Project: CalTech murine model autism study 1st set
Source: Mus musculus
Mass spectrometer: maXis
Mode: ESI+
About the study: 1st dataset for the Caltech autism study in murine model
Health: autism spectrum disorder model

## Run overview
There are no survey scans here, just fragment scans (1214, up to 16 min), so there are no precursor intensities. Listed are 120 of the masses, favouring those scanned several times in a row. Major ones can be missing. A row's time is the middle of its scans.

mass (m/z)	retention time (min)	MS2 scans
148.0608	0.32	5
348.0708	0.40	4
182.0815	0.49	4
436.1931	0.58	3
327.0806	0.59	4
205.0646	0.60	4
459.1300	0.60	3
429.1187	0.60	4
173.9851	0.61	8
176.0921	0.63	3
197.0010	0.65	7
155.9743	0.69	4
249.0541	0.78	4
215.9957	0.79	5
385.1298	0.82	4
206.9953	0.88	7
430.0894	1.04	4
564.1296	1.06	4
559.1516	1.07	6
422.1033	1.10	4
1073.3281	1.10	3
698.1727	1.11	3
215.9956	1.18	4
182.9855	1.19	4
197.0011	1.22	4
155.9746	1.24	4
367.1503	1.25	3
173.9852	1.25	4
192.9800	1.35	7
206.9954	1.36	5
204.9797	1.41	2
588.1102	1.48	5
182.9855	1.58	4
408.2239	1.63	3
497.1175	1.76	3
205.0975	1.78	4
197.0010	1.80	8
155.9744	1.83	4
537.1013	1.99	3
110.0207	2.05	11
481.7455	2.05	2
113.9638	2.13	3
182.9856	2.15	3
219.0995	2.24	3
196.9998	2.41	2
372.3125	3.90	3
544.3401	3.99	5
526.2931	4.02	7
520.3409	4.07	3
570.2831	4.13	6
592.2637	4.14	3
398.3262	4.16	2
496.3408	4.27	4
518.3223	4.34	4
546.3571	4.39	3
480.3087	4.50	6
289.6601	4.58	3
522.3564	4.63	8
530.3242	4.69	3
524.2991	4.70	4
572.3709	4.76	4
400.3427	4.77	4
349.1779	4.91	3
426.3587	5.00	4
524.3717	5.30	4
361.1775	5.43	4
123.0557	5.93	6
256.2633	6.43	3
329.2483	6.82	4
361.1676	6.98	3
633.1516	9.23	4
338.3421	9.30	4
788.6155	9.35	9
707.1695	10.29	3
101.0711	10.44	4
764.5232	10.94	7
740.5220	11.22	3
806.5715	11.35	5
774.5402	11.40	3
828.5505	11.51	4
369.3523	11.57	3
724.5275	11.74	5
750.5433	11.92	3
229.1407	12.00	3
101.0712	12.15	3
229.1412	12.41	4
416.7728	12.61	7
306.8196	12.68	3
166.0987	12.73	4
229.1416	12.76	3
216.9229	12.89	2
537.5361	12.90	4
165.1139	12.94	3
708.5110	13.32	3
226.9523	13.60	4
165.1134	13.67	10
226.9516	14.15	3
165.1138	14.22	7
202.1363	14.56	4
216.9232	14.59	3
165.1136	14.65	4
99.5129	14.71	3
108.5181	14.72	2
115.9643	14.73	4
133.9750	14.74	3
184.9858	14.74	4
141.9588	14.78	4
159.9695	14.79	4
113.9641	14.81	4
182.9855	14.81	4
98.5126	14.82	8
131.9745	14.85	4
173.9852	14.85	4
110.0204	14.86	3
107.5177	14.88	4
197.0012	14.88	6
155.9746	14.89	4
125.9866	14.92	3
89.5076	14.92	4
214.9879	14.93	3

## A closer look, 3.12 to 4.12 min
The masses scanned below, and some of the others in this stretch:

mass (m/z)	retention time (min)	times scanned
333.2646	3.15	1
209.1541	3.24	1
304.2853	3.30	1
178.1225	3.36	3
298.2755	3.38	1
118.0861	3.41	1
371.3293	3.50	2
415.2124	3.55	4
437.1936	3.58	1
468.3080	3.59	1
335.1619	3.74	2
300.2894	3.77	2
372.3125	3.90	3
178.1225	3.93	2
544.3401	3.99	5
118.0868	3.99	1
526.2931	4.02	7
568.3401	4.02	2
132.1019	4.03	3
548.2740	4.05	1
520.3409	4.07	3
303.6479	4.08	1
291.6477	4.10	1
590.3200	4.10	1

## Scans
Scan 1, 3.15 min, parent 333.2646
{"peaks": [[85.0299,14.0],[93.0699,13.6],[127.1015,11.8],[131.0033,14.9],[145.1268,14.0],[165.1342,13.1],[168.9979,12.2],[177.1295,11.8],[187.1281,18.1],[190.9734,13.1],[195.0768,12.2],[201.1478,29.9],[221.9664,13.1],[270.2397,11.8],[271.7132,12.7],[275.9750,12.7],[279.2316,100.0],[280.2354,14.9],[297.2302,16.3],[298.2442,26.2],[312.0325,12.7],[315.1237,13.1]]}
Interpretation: Best ion formula, uncertain: C18H37O5+. This scan alone may not settle the call. Some main peaks are unassigned, so the spectrum may be mixed.

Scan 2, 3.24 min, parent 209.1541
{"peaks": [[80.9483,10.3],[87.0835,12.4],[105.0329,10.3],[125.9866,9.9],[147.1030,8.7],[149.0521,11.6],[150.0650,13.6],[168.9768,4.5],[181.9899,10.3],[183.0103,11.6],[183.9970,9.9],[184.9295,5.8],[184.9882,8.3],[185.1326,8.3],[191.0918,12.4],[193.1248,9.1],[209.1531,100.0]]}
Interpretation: Best ion formula, uncertain: C13H21O2+. This scan alone may not settle the call.

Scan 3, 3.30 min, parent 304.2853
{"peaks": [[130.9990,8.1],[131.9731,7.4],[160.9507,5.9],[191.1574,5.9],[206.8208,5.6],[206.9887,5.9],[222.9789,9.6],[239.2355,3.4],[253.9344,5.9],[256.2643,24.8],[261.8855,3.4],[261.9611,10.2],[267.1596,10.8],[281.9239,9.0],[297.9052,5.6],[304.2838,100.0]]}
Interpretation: Best ion formula, uncertain: C17H38NO3+. This scan alone may not settle the call.

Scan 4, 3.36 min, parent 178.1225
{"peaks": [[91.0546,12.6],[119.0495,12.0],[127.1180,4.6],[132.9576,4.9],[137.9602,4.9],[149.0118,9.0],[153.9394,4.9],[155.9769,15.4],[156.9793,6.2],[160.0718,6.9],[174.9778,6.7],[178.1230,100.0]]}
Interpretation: Best ion formula, uncertain: C11H16NO+.

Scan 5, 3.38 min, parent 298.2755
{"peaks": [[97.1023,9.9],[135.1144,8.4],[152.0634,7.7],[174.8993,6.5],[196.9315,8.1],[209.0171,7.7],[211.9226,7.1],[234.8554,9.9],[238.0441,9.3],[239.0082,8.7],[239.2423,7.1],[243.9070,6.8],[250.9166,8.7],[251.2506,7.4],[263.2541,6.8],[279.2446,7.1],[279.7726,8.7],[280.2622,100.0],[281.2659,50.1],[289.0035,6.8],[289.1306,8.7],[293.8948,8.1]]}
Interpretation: Best ion formula, uncertain: C18H36NO2+.
Fragment ions:
  280.2622 = C18H34NO+ (H2O lost)

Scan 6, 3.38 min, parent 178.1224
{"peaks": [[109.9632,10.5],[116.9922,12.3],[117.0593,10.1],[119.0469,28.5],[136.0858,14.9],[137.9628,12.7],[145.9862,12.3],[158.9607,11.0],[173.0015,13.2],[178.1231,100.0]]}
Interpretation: Best ion formula, uncertain: C11H16NO+.

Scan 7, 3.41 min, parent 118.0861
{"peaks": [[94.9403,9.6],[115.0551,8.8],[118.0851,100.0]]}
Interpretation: Best ion formula, uncertain: C5H12NO2+. This scan alone may not settle the call.

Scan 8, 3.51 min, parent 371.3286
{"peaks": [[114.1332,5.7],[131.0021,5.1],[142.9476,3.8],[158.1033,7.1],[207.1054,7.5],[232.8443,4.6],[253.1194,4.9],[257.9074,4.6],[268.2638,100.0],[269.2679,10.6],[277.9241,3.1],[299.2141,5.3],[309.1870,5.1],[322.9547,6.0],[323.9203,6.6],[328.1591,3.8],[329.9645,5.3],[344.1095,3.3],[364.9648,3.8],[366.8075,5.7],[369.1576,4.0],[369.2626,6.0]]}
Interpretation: Best ion formula, uncertain: C21H43N2O3+. This scan alone may not settle the call.
Fragment ions:
  268.2638 = C17H34NO+

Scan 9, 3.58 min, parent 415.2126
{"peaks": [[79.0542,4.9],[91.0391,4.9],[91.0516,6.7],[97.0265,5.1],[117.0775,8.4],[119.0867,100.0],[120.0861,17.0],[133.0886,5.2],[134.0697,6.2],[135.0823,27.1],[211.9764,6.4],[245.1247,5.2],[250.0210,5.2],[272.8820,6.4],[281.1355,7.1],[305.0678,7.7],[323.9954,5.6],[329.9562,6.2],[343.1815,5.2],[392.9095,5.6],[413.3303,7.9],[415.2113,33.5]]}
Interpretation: Best ion formula, uncertain: C24H31O6+.

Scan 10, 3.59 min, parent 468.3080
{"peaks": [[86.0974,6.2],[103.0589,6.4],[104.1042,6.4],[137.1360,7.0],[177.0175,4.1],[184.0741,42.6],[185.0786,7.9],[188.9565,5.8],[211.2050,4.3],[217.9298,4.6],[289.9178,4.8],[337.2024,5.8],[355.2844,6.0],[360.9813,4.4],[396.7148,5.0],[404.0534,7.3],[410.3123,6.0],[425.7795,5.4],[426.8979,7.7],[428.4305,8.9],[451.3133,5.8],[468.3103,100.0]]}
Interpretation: The ion is C22H47NO7P+.

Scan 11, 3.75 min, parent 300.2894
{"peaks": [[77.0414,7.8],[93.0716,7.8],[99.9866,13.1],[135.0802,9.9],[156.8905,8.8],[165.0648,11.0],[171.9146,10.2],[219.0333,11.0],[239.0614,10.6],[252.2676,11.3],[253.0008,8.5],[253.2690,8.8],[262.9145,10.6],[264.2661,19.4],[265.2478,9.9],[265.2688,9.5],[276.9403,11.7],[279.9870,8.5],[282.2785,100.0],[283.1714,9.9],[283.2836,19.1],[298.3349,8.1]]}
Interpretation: The ion is C18H38NO2+.
Fragment ions:
  252.2676 = C17H34N+ (CH4O2 lost)
  264.2661 = C18H34N+ (2 H2O lost)
  282.2785 = C18H36NO+ (H2O lost)

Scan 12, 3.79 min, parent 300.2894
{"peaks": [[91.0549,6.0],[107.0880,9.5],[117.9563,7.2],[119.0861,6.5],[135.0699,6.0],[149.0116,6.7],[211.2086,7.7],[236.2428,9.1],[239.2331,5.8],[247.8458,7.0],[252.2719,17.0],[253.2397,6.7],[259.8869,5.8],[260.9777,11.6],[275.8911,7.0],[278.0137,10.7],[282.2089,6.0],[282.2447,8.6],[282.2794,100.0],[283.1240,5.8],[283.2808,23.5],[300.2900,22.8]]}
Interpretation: Likely formula C18H37NO2 ([M+H]+, ion C18H38NO2+).
Fragment ions:
  91.0549 = C7H7+
  119.0861 = C9H11+
  282.2794 = C18H36NO+ (H2O lost)
  300.2900 = C18H38NO2+ (precursor)

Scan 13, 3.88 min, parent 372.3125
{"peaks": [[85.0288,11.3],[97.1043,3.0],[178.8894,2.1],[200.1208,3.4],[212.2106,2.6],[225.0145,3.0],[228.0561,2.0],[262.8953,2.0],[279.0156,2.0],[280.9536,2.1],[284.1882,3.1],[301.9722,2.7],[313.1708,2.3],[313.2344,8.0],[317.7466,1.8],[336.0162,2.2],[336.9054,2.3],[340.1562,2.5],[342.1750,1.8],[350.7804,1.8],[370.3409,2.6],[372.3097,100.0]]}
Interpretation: Best ion formula, uncertain: C21H42NO4+. This scan alone may not settle the call.

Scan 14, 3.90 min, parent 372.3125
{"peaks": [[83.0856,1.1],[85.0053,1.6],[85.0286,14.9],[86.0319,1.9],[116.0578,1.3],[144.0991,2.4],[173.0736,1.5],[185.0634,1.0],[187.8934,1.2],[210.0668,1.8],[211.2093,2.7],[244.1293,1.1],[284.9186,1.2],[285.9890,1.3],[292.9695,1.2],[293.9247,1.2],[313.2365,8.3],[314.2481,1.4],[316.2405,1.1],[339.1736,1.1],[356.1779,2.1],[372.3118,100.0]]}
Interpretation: Best ion formula, uncertain: C21H42NO4+. Likely class: Fatty Acyls.
Fragment ions:
  83.0856 = C6H11+
  85.0286 = C4H5O2+
  313.2365 = C18H33O4+ (C3H9N lost)
  372.3118 = C21H42NO4+ (precursor)

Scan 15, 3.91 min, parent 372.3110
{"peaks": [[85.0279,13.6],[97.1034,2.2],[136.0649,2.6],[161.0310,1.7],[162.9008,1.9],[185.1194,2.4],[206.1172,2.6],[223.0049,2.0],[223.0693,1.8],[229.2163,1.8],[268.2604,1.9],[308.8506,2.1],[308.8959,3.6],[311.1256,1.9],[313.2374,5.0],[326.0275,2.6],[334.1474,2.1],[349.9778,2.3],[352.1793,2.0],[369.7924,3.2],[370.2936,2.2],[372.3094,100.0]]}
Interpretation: Best ion formula, uncertain: C21H42NO4+.

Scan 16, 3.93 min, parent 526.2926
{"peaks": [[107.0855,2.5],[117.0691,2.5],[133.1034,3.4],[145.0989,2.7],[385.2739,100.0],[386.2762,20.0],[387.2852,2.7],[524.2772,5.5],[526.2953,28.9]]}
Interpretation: lysophosphatidylethanolamine; LPE 22:6; C27H44NO7P; [M+H]+.
Fragment ions:
  385.2739 = C25H37O3+
  526.2953 = C27H45NO7P+ (precursor)

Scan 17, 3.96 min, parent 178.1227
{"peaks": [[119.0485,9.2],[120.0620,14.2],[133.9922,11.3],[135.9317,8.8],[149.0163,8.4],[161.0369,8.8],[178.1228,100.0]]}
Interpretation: Best ion formula, uncertain: C11H16NO+. This scan alone may not settle the call.

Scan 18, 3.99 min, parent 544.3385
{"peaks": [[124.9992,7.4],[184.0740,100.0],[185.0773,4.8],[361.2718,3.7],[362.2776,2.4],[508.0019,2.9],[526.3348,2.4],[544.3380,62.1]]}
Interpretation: Likely formula C28H50NO7P ([M+H]+, ion C28H51NO7P+). Likely class: Glycerophospholipids.
Fragment ions:
  124.9992 = C2H6O4P+
  544.3380 = C28H51NO7P+ (precursor)

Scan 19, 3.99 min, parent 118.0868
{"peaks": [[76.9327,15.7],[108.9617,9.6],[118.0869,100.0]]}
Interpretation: Best ion formula, uncertain: C5H12NO2+. This scan alone may not settle the call.

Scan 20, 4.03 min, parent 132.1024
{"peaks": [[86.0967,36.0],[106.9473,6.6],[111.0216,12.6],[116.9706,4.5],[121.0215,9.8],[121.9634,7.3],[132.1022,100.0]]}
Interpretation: Likely formula C6H13NO2 ([M+H]+, ion C6H14NO2+).

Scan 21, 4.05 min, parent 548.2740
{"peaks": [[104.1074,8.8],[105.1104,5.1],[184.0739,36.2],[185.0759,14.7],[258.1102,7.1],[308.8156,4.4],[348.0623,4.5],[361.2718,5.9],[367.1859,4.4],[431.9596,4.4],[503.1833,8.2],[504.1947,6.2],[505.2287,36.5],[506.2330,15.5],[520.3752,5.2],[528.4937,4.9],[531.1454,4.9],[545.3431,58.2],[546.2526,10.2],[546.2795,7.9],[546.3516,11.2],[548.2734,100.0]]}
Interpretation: Appears at about the same time as scan 16, and together they fit one molecule, C27H44NO7P, as [M+H]+ there and [M+Na]+ here. The ion is then C27H44NNaO7P+.

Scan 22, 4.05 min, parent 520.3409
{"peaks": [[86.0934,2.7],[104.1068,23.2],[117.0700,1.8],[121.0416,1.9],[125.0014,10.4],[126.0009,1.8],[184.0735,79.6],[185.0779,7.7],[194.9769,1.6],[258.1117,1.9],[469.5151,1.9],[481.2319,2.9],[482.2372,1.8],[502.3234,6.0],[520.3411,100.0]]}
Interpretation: Fragments are those of a lysophosphatidylcholine. Mass fits LPC 18:2, C26H50NO7P, as [M+H]+.
Fragment ions:
  104.1068 = C5H14NO+
  184.0735 = C5H15NO4P+
  520.3411 = C26H51NO7P+ (precursor)

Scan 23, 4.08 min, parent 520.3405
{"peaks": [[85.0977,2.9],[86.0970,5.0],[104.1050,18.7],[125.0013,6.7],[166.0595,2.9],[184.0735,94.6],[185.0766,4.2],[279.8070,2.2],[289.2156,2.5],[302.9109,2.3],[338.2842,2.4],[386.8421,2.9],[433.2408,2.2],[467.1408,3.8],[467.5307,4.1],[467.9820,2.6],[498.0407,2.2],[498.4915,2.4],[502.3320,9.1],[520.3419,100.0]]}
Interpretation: Likely formula C26H50NO7P ([M+H]+, ion C26H51NO7P+). Likely class: Glycerophospholipids. This scan alone may not settle the call.
Fragment ions:
  86.0970 = C5H12N+
  184.0735 = C5H15NO4P+
  520.3419 = C26H51NO7P+ (precursor)

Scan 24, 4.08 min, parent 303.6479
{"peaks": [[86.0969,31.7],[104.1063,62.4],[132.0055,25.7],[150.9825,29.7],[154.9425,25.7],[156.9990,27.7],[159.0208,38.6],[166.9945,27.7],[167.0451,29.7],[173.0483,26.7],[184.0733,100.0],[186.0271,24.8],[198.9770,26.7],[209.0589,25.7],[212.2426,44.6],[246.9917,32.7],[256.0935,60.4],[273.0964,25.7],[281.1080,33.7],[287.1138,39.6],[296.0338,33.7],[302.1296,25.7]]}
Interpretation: Small ions: 86.0969 C5H12N+.

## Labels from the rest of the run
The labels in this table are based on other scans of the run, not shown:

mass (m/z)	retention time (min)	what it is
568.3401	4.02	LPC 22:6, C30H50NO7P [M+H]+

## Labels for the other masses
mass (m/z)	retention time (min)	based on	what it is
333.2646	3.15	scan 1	tentatively C18H37O5+ (the spectrum may be mixed)
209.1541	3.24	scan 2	tentatively C13H21O2+
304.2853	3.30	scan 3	tentatively C17H38NO3+
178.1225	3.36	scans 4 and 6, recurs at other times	tentatively C11H16NO+ (perhaps background, or a peak's tail)
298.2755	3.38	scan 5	tentatively C18H36NO2+
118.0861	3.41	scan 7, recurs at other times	tentatively C5H12NO2+ (perhaps background, or a peak's tail)
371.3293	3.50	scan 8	tentatively C21H43N2O3+
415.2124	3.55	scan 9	tentatively C24H31O6+
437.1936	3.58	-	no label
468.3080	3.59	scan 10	probably C22H47NO7P+
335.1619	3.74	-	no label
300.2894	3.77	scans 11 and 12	probably C18H37NO2 [M+H]+
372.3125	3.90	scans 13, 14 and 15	tentatively C21H42NO4+
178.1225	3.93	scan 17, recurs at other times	tentatively C11H16NO+ (perhaps background, or a peak's tail)
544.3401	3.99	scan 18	probably C28H50NO7P [M+H]+
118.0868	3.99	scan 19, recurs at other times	tentatively C5H12NO2+ (perhaps background, or a peak's tail)
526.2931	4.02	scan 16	LPE 22:6, C27H44NO7P [M+H]+
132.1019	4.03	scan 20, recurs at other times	probably C6H13NO2 [M+H]+ (perhaps background, or a peak's tail)
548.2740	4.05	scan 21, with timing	probably [M+Na]+ of the molecule that gives 526.2931 (LPE 22:6)
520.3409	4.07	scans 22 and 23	LPC 18:2, C26H50NO7P [M+H]+
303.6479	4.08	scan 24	no label
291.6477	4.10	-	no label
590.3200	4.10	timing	probably [M+Na]+ of the molecule that gives 568.3401 (LPC 22:6)

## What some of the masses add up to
- At 4.02 min, 2 masses probably come from one molecule, LPE 22:6 (C27H44NO7P): 526.2931 [M+H]+ and 548.2740 [M+Na]+.
- At 4.02 min, 2 masses probably come from one molecule, LPC 22:6 (C30H50NO7P): 568.3401 [M+H]+ and 590.3200 [M+Na]+.